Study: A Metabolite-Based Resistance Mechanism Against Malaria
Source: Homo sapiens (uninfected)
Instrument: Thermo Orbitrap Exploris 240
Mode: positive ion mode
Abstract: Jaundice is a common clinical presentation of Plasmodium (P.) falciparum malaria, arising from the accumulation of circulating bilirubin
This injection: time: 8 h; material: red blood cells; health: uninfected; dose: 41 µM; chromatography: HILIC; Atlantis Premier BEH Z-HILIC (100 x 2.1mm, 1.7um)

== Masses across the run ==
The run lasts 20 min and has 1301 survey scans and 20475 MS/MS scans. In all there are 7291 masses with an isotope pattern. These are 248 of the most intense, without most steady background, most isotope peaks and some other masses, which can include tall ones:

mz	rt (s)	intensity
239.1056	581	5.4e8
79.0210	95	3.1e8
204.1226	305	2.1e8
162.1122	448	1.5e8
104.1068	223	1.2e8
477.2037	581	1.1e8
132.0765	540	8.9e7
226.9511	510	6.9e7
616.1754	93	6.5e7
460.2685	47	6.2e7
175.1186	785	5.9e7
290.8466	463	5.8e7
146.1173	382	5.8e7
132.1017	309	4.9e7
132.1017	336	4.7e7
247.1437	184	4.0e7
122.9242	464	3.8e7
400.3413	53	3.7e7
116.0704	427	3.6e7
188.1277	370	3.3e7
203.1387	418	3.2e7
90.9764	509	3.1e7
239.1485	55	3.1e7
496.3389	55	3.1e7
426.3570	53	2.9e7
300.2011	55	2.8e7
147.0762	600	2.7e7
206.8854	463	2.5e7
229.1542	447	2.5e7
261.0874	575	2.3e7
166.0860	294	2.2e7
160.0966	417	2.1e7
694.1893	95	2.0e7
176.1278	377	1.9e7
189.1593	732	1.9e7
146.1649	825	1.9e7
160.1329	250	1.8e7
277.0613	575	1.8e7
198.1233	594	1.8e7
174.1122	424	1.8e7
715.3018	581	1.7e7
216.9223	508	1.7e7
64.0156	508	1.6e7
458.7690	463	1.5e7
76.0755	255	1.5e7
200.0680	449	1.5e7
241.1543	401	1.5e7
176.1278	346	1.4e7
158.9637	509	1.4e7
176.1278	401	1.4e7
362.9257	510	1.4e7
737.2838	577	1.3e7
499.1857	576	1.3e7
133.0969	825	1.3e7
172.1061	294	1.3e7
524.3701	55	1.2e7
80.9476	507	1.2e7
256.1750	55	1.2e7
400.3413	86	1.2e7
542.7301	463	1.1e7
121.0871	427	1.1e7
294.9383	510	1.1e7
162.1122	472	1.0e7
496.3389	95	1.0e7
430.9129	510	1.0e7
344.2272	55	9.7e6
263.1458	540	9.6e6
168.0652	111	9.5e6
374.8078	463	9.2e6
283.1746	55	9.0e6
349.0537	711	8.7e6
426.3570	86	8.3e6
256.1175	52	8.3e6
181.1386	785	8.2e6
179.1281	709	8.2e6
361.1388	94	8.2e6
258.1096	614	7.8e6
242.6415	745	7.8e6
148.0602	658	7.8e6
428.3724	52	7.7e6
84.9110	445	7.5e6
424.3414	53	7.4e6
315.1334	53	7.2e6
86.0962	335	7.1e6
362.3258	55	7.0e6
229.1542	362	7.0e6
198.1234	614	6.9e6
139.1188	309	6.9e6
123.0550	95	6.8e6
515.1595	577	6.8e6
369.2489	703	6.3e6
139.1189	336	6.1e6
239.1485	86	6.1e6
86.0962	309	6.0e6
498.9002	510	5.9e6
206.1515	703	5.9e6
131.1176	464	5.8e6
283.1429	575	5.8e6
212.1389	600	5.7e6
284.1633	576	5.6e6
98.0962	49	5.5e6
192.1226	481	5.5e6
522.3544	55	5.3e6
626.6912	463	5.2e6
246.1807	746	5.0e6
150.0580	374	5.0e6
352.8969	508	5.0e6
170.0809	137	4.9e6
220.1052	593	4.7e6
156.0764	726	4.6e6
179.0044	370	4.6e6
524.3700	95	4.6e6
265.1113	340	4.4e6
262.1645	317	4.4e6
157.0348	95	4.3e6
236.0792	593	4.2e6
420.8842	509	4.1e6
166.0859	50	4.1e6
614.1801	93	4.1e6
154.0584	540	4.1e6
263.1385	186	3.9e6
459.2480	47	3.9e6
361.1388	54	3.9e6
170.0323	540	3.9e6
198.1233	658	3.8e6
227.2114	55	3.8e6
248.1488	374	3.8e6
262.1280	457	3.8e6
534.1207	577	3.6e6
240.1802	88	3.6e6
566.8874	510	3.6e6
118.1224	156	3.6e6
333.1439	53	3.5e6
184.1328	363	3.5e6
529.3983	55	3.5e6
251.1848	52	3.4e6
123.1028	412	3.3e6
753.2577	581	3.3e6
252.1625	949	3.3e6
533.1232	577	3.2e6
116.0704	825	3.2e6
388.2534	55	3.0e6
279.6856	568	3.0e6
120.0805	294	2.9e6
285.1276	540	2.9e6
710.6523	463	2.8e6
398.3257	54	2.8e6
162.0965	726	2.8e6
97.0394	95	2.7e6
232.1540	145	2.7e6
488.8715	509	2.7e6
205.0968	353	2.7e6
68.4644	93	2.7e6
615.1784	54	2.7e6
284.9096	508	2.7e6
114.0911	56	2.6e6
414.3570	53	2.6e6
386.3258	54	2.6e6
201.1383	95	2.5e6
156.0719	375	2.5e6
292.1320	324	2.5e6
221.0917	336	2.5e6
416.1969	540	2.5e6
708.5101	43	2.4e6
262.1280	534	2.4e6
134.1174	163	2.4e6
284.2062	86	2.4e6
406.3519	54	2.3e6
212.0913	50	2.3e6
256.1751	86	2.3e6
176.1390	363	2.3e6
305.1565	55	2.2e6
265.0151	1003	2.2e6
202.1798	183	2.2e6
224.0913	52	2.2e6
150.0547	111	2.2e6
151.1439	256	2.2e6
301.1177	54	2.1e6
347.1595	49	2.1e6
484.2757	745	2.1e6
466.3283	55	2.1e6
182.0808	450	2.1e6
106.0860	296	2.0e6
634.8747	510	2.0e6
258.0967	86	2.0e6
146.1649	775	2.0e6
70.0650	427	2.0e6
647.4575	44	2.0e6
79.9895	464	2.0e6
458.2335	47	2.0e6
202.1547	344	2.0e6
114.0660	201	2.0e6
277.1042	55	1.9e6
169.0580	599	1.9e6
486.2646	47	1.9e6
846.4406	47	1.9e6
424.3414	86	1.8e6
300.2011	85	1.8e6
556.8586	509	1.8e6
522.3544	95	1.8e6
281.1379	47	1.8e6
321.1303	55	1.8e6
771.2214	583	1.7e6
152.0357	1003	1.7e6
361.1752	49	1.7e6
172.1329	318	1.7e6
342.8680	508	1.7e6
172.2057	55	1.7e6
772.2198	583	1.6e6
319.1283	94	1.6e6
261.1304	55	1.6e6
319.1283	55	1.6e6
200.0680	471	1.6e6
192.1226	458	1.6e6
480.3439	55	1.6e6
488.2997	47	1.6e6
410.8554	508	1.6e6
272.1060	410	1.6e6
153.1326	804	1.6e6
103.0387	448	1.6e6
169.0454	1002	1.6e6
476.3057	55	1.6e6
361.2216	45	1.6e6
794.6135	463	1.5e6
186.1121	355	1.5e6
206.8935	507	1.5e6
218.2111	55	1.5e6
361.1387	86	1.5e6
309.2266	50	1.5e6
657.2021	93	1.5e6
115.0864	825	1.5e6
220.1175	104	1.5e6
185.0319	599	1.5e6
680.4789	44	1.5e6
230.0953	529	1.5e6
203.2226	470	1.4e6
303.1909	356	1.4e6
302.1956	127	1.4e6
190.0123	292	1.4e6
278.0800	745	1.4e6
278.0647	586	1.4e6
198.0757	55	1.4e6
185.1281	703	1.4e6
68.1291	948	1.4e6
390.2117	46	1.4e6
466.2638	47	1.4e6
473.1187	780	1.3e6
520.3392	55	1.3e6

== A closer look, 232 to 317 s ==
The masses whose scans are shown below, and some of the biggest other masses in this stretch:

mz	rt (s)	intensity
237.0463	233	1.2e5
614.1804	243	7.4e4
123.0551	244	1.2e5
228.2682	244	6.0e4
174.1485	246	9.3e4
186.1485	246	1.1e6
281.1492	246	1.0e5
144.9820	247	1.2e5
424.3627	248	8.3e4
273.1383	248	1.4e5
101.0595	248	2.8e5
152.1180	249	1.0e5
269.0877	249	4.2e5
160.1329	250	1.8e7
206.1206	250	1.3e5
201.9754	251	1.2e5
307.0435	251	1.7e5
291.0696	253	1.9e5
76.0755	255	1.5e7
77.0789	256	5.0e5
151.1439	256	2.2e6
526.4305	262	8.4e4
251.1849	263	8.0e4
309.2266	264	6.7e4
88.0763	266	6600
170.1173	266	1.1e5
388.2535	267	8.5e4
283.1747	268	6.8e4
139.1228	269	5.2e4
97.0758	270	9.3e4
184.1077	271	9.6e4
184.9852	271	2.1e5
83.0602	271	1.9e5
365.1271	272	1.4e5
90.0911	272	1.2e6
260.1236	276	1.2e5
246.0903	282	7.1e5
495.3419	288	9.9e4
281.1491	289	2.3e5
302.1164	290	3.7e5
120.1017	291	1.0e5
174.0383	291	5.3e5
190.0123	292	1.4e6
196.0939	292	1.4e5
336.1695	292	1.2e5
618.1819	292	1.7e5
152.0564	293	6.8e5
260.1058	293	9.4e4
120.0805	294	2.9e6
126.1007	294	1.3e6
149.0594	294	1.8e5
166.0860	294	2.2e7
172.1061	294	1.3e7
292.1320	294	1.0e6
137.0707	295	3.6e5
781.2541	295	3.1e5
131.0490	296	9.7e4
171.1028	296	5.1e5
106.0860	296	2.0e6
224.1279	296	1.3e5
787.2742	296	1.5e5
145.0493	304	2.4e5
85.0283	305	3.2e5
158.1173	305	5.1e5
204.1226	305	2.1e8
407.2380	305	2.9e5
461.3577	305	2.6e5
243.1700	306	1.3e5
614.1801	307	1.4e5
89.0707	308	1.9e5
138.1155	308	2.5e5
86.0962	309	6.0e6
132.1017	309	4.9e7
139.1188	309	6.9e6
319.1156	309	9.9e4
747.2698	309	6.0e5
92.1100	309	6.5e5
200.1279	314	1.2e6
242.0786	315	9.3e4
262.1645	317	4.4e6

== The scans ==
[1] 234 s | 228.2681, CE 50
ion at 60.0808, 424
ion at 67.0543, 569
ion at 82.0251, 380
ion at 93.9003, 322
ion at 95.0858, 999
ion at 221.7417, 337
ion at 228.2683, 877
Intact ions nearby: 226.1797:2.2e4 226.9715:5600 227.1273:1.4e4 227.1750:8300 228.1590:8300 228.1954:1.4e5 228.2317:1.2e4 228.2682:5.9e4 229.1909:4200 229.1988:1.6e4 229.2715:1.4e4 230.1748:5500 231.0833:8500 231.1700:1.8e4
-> Composition C15H34N+; not identified further. The spectrum may be mixed.

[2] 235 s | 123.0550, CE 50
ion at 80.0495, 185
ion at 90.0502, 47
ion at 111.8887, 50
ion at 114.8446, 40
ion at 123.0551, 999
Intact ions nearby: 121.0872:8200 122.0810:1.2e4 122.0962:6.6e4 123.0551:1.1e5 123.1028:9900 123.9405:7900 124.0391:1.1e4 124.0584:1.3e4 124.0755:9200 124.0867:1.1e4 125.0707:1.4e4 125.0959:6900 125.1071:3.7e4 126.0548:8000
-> Losses from the precursor: HNCO to 80.0495. Ion C6H7N2O+, likely [M+H]+ of C6H6N2O; structure open.
Possible structures for C6H6N2O [M+H]+ (probability):
- Nicotinamide, NC(=O)c1cccnc1 (0.47)
- Isonicotinamide, NC(=O)c1ccncc1 (0.10)
- 4H-pyrrolo[1,2-e][1,2,5]oxadiazine, C1=NOc2cccn2C1 (0.06)
- none of these (0.37)

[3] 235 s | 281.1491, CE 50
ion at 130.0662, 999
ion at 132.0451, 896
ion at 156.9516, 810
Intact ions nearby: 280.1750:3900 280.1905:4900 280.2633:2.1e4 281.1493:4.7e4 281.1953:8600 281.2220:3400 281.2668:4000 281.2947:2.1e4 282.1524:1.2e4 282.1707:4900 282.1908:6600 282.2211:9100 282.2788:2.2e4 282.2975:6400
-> Tentative composition C14H21N2O4+. Another ion of the same compound would help confirm this.

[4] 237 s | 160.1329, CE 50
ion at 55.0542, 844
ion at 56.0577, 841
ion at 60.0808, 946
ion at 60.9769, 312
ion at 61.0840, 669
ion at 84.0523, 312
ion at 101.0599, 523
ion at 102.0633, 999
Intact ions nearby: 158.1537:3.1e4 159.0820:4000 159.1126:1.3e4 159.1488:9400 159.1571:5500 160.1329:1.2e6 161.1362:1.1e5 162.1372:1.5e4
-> Losses from the precursor: C3H9N to 101.0599. Composition C8H18NO2+; not identified further. Some main peaks are unassigned, so the spectrum may be mixed.

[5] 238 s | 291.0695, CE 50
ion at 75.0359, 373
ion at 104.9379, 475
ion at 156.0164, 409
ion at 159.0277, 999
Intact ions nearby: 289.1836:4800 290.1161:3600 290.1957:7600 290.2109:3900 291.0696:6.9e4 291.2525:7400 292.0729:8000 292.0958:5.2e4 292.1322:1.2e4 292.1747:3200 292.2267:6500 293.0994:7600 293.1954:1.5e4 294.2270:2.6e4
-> Losses from the precursor: C5H8O4 to 159.0277. Tentative composition C10H12N4NaO5+.
Possible structures for C10H12N4O5 [M+Na]+ (probability):
- Inosine, O=c1nc[nH]c2c1ncn2C1OC(CO)C(O)C1O (0.37)
- none of these (0.63)

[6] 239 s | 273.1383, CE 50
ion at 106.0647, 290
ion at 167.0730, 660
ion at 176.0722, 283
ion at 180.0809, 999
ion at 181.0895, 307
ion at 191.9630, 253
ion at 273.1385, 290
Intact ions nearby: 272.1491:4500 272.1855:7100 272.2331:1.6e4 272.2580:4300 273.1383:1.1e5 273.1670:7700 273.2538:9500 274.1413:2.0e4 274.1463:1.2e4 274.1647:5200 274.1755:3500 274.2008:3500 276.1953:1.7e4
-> Tentative composition C19H17N2+.
Possible structures for C19H16N2 [M+H]+ (probability):
- N-methyl-N-phenylcarbazol-9-amine, CN(c1ccccc1)n1c2ccccc2c2ccccc21 (0.25)
- none of these (0.75)

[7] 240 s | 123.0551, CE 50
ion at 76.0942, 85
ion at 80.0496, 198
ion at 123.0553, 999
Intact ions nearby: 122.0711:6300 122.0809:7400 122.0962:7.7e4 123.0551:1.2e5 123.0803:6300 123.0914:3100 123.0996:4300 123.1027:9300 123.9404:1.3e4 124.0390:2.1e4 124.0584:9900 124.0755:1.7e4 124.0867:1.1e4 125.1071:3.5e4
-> Losses from the precursor: HNCO to 80.0496. Ion C6H7N2O+, likely [M+H]+ of C6H6N2O; structure open. This scan alone may not settle the call.
Possible structures for C6H6N2O [M+H]+ (probability):
- Nicotinamide, NC(=O)c1cccnc1 (0.37)
- Isonicotinamide, NC(=O)c1ccncc1 (0.10)
- 4H-pyrrolo[1,2-e][1,2,5]oxadiazine, C1=NOc2cccn2C1 (0.05)
- none of these (0.48)

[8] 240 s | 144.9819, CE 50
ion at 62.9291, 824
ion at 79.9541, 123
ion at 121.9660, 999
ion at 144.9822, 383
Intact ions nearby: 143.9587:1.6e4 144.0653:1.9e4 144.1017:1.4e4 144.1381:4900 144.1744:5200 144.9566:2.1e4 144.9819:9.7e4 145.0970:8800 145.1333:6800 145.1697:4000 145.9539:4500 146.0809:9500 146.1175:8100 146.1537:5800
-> Reads as inorganic or metal-containing ion. This scan alone may not settle the call.

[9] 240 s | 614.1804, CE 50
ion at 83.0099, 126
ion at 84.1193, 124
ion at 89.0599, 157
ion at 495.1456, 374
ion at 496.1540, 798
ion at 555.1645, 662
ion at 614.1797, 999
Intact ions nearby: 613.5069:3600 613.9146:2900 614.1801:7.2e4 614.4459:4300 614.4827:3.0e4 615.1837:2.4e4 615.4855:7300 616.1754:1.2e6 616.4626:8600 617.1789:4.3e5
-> Formula: undetermined. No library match.

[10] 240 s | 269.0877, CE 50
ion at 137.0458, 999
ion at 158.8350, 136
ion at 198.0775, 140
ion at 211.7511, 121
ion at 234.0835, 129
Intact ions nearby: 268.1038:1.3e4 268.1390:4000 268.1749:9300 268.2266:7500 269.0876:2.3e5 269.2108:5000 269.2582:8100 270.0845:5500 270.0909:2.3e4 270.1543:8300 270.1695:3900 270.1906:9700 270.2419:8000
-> Appears at about the same time as scan 5, and together they fit one molecule, C10H12N4O5, as [M+Na]+ there and [M+H]+ here. That would make the ion C10H13N4O5+.
Possible structures for C10H12N4O5 [M+H]+ (probability):
- Inosine, O=c1nc[nH]c2c1ncn2C1OC(CO)C(O)C1O (0.37)
- Allopurinol riboside, OCC1OC(n2ncc3c(O)ncnc32)C(O)C1O (0.04)
- none of these (0.59)

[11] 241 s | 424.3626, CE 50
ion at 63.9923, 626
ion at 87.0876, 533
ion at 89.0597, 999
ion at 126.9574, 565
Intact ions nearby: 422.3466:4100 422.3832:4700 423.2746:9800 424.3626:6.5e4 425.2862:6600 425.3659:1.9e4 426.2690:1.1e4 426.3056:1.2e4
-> Tentative composition C22H50NO6+. This scan alone may not settle the call. Some main peaks are unassigned, so the spectrum may be mixed.

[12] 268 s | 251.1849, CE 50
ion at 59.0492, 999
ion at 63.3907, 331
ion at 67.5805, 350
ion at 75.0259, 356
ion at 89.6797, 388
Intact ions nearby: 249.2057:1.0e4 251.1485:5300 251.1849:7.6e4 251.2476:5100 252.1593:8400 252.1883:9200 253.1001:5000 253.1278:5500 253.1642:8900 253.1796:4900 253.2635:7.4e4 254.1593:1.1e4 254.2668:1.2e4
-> Tentative composition C12H27O5+. This scan alone may not settle the call. Some main peaks are unassigned, so the spectrum may be mixed.

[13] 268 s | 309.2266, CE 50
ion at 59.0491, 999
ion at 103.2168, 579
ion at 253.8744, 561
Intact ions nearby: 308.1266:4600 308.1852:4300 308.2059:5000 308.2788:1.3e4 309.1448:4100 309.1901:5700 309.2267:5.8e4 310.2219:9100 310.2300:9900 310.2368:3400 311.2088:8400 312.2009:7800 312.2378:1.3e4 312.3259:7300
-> Composition C15H33O6+; not identified further. This scan alone may not settle the call. Some main peaks are unassigned, so the spectrum may be mixed.

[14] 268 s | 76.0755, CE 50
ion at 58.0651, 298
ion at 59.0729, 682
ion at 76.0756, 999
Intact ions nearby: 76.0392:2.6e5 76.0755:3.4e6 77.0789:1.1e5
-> Losses from the precursor: H2O to 58.0651. Composition C3H10NO+; not identified further. May be an in-source fragment.

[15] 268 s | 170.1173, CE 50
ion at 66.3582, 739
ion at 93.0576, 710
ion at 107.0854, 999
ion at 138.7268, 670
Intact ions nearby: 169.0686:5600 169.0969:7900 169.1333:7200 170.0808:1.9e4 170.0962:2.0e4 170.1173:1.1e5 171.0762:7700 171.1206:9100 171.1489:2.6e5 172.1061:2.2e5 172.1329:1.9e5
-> Composition C9H16NO2+; not identified further. This scan alone may not settle the call.
Possible structures for C9H12O2 [M+NH4]+ (probability):
- 9-methyl-4-oxatricyclo[4.2.1.03,7]nonan-5-one, CC1C2CC3OC(=O)C1C3C2 (0.08)
- 9-methyl-7-oxatricyclo[4.3.0.03,9]nonan-8-one, CC12C(=O)OC3CCC1CC32 (0.03)
- none of these (0.89)

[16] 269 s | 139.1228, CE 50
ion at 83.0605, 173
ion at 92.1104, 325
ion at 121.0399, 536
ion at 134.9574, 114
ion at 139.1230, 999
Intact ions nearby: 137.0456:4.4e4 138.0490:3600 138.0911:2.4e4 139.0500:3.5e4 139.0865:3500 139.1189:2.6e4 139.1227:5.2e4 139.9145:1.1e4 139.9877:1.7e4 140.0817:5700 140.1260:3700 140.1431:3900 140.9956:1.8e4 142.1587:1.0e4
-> Losses from the precursor: C4H8 to 83.0605. Composition C8H15N2+; not identified further. The spectrum may be mixed.

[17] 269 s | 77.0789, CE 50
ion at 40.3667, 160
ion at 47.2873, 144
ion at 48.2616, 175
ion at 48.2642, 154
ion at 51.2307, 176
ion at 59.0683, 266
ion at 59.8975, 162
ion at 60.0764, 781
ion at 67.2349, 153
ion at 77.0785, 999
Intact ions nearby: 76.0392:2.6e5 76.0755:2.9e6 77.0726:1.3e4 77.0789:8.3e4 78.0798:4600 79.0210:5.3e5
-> Losses from the precursor: H2O to 59.0683. Composition C3H10NO+; not identified further. The selected precursor is its M+1 isotope peak.

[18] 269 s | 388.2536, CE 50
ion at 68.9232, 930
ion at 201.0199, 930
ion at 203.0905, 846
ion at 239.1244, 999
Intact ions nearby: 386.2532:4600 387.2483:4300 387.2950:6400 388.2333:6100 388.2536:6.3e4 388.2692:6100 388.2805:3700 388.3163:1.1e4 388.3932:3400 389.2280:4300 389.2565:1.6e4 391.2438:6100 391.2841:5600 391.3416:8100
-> Tentative composition C16H38NO9+. This scan alone may not settle the call. Some main peaks are unassigned, so the spectrum may be mixed.

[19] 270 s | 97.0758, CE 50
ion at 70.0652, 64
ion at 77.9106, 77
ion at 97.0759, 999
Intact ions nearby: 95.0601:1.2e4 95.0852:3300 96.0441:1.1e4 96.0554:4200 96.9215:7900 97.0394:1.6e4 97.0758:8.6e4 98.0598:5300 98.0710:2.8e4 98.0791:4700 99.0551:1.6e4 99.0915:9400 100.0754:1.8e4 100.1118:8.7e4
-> Losses from the precursor: HCN to 70.0652. Composition C5H9N2+; not identified further. This scan alone may not settle the call.

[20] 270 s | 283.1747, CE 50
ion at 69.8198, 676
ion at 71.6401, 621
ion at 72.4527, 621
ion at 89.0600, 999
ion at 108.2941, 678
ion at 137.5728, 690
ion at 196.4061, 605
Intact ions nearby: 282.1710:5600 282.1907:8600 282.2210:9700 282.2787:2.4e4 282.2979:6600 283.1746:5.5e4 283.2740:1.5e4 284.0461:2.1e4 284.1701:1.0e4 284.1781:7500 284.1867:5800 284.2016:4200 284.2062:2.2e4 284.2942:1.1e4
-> Composition C12H27O7+; not identified further. This scan alone may not settle the call. Some main peaks are unassigned, so the spectrum may be mixed.

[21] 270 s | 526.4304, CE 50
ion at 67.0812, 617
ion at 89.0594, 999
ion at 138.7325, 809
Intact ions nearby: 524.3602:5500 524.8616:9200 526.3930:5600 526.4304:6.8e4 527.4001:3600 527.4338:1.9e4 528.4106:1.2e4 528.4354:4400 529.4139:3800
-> Tentative composition C27H60NO8+. This scan alone may not settle the call. Some main peaks are unassigned, so the spectrum may be mixed.

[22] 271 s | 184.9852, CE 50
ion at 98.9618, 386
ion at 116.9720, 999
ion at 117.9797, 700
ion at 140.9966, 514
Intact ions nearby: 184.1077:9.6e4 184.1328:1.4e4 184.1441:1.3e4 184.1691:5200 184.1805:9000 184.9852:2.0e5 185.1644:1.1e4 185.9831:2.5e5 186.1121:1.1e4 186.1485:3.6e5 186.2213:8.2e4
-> Reads as inorganic or metal-containing ion.

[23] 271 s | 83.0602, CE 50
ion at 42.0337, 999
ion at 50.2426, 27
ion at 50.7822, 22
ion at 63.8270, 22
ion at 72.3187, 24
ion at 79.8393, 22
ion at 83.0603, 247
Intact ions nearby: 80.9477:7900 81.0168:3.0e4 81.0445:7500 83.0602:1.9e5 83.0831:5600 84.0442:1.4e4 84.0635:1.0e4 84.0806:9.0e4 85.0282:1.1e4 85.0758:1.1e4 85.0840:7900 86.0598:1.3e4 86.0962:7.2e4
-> Composition C4H7N2+; not identified further. This scan alone may not settle the call.

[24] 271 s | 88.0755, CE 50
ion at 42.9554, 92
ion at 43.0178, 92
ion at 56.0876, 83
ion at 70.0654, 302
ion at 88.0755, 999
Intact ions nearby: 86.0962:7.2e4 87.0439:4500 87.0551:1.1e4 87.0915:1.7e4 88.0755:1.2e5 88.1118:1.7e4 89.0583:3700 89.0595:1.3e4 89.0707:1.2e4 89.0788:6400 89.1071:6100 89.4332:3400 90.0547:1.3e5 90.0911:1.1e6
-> Losses from the precursor: H2O to 70.0654, C2H7N to 43.0178. Ion C4H10NO+, likely [M+H]+ of C4H9NO; structure open.
Possible structures for C4H9NO [M+H]+ (probability):
- 2-(1-Aziridinyl)ethanol, OCCN1CC1 (0.32)
- 3-aminobut-3-en-2-ol, C=C(N)C(C)O (0.05)
- (1-methylaziridin-2-yl)methanol, CN1CC1CO (0.03)
- none of these (0.60)

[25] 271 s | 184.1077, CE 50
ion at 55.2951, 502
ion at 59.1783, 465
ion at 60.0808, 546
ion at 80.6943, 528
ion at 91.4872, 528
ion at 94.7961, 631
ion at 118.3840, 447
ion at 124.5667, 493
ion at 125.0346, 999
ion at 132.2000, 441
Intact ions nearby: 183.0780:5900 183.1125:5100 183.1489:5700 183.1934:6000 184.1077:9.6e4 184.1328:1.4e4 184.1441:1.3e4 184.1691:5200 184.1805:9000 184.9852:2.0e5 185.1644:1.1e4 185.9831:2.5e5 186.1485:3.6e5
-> Losses from the precursor: C3H9N to 125.0346. Ion C8H14N3O2+, likely [M+H]+ of C8H13N3O2; structure open. Some main peaks are unassigned, so the spectrum may be mixed.

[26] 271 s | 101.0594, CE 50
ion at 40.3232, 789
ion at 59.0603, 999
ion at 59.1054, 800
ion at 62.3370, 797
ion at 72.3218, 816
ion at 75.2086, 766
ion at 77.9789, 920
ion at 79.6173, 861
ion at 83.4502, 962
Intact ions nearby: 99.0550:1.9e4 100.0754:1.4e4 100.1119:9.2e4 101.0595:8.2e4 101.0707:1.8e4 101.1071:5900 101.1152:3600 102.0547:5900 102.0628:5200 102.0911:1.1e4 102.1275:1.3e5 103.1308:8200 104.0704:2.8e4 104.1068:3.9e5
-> This mass peaks at the same time as that of scan 4, which has this ion among its fragments, so it may be a piece broken off in the ion source. Going by this scan only: Composition C5H9O2+; not identified further. This scan alone may not settle the call. Some main peaks are unassigned, so the spectrum may be mixed.

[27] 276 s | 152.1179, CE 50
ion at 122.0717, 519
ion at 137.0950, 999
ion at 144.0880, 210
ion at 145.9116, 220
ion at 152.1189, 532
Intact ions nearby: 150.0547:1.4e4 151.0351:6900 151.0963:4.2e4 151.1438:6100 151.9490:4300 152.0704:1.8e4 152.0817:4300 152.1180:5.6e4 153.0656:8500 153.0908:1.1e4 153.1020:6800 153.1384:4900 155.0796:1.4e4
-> Ion C8H14N3+, likely [M+H]+ of C8H13N3; structure open.

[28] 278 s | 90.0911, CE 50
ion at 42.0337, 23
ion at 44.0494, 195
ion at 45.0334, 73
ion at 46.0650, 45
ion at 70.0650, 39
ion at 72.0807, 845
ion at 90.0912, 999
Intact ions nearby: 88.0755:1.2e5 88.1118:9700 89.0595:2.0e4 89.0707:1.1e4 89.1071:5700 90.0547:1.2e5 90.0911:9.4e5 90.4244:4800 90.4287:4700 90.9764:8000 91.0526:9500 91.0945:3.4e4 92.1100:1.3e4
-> Ion C4H12NO+, likely [M+H]+ of C4H11NO; structure open.
Possible structures for C4H11NO [M+H]+ (probability):
- Dimethylethanolamine, CN(C)CCO (0.40)
- 4-Amino-1-butanol, NCCCCO (0.09)
- 3-aminobutan-2-ol, CC(N)C(C)O (0.04)
- none of these (0.47)

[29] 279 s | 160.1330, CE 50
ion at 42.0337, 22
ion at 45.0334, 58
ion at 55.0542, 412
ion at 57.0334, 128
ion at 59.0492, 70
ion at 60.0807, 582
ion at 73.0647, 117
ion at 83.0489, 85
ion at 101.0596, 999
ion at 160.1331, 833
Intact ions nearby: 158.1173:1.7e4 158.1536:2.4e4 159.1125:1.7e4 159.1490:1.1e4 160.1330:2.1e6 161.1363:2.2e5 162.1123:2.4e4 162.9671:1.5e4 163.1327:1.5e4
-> Composition C8H18NO2+; not identified further.

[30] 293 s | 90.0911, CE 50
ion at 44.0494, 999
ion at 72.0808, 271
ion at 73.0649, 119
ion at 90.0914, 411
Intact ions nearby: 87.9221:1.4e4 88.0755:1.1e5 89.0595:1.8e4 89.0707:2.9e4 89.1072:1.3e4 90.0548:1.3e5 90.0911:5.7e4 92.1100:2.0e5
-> Ion C4H12NO+, likely [M+H]+ of C4H11NO; structure open.
Possible structures for C4H11NO [M+H]+ (probability):
- Dimethylethanolamine, CN(C)CCO (0.23)
- 2-ethoxyethanamine, CCOCCN (0.17)
- 3-aminobutan-1-ol, CC(N)CCO (0.05)
- 2-(ethylamino)ethanol, CCNCCO (0.03)
- 3-(methylamino)propan-1-ol, CNCCCO (0.03)
- none of these (0.49)

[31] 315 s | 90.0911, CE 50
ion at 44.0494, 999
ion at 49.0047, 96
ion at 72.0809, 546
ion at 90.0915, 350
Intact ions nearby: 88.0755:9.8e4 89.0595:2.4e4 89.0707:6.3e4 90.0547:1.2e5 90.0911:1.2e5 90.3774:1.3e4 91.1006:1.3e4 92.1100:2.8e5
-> Losses from the precursor: H2O to 72.0809, C2H6O to 44.0494. Ion C4H12NO+, likely [M+H]+ of C4H11NO; structure open. Class: Organonitrogen compounds. The spectrum may be mixed.
Possible structures for C4H11NO [M+H]+ (probability):
- Dimethylethanolamine, CN(C)CCO (0.42)
- 2-(ethylamino)ethanol, CCNCCO (0.07)
- none of these (0.51)

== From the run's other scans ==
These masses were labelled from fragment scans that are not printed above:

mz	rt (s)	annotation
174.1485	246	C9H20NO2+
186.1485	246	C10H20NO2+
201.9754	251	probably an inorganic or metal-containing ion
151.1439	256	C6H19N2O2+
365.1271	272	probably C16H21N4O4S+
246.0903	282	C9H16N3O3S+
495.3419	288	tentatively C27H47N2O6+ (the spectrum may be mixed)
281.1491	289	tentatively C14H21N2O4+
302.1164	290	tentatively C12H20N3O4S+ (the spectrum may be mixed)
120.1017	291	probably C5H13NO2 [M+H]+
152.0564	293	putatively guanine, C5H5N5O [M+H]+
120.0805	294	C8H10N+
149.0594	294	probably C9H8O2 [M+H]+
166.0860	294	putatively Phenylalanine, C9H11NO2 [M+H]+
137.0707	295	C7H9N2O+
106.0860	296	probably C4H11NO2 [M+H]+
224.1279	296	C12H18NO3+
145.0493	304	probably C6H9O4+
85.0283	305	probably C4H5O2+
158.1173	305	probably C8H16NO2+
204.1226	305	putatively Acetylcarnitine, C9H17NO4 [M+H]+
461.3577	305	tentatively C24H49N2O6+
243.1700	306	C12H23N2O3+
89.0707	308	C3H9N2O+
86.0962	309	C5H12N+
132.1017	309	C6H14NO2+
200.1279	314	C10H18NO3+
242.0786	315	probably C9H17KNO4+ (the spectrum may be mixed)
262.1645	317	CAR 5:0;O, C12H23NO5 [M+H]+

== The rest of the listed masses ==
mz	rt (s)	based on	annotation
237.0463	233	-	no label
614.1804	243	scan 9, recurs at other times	no label (perhaps background, or a peak's tail)
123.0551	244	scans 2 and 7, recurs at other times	probably C6H6N2O [M+H]+ (perhaps background, or a peak's tail)
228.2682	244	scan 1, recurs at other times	probably C15H34N+ (the spectrum may be mixed) (perhaps background, or a peak's tail)
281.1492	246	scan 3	tentatively C14H21N2O4+
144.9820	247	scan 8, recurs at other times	probably an inorganic or metal-containing ion (perhaps background, or a peak's tail)
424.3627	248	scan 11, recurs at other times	tentatively C22H50NO6+ (the spectrum may be mixed) (perhaps background, or a peak's tail)
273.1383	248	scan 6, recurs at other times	tentatively C19H17N2+ (perhaps background, or a peak's tail)
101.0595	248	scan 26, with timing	C5H9O2+, probably an in-source fragment of the molecule that gives 160.1329 (C8H18NO2+)
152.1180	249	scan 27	probably C8H13N3 [M+H]+
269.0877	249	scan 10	probably C10H12N4O5 [M+H]+
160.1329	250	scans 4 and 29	probably C8H18NO2+ (the spectrum may be mixed)
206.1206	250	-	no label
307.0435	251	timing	probably [M+K]+ of the molecule that gives 269.0877 (C10H12N4O5)
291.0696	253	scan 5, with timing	probably [M+Na]+ of the molecule that gives 269.0877 (C10H12N4O5)
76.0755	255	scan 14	C3H10NO+
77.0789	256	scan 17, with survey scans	probably an isotope peak of 76.0755
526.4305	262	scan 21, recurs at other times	tentatively C27H60NO8+ (the spectrum may be mixed) (perhaps background, or a peak's tail)
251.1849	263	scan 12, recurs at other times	tentatively C12H27O5+ (the spectrum may be mixed) (perhaps background, or a peak's tail)
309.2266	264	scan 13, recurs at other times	probably C15H33O6+ (the spectrum may be mixed) (perhaps background, or a peak's tail)
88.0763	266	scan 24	probably C4H9NO [M+H]+
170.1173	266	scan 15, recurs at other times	probably C9H16NO2+ (perhaps background, or a peak's tail)
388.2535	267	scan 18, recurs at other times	tentatively C16H38NO9+ (the spectrum may be mixed) (perhaps background, or a peak's tail)
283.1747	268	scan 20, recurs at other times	probably C12H27O7+ (the spectrum may be mixed) (perhaps background, or a peak's tail)
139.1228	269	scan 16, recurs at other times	probably C8H15N2+ (the spectrum may be mixed) (perhaps background, or a peak's tail)
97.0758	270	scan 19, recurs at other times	probably C5H9N2+ (perhaps background, or a peak's tail)
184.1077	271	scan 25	probably C8H13N3O2 [M+H]+ (the spectrum may be mixed)
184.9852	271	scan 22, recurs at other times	probably an inorganic or metal-containing ion (perhaps background, or a peak's tail)
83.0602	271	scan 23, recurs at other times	probably C4H7N2+ (perhaps background, or a peak's tail)
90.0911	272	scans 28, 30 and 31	probably C4H11NO [M+H]+
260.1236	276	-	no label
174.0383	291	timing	probably [M+Na]+ of the molecule that gives 152.0564 (putatively guanine)
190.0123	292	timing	probably [M+K]+ of the molecule that gives 152.0564 (putatively guanine)
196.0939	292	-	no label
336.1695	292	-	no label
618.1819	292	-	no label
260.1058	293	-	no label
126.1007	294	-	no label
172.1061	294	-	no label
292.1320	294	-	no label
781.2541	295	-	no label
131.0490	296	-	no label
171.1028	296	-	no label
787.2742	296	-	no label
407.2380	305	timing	probably [2M+H]+ of the molecule that gives 204.1226 (putatively Acetylcarnitine)
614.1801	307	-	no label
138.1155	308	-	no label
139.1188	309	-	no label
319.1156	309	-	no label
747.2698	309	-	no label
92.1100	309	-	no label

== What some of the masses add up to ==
- At 249 s, 3 masses probably come from one molecule, C10H12N4O5: 269.0877 [M+H]+, 291.0696 [M+Na]+ and 307.0435 [M+K]+.
- At 293 s, 3 masses probably come from one molecule, putatively guanine (C5H5N5O): 152.0564 [M+H]+, 174.0383 [M+Na]+ and 190.0123 [M+K]+.
- At 305 s, 2 masses probably come from one molecule, putatively Acetylcarnitine (C9H17NO4): 204.1226 [M+H]+ and 407.2380 [2M+H]+.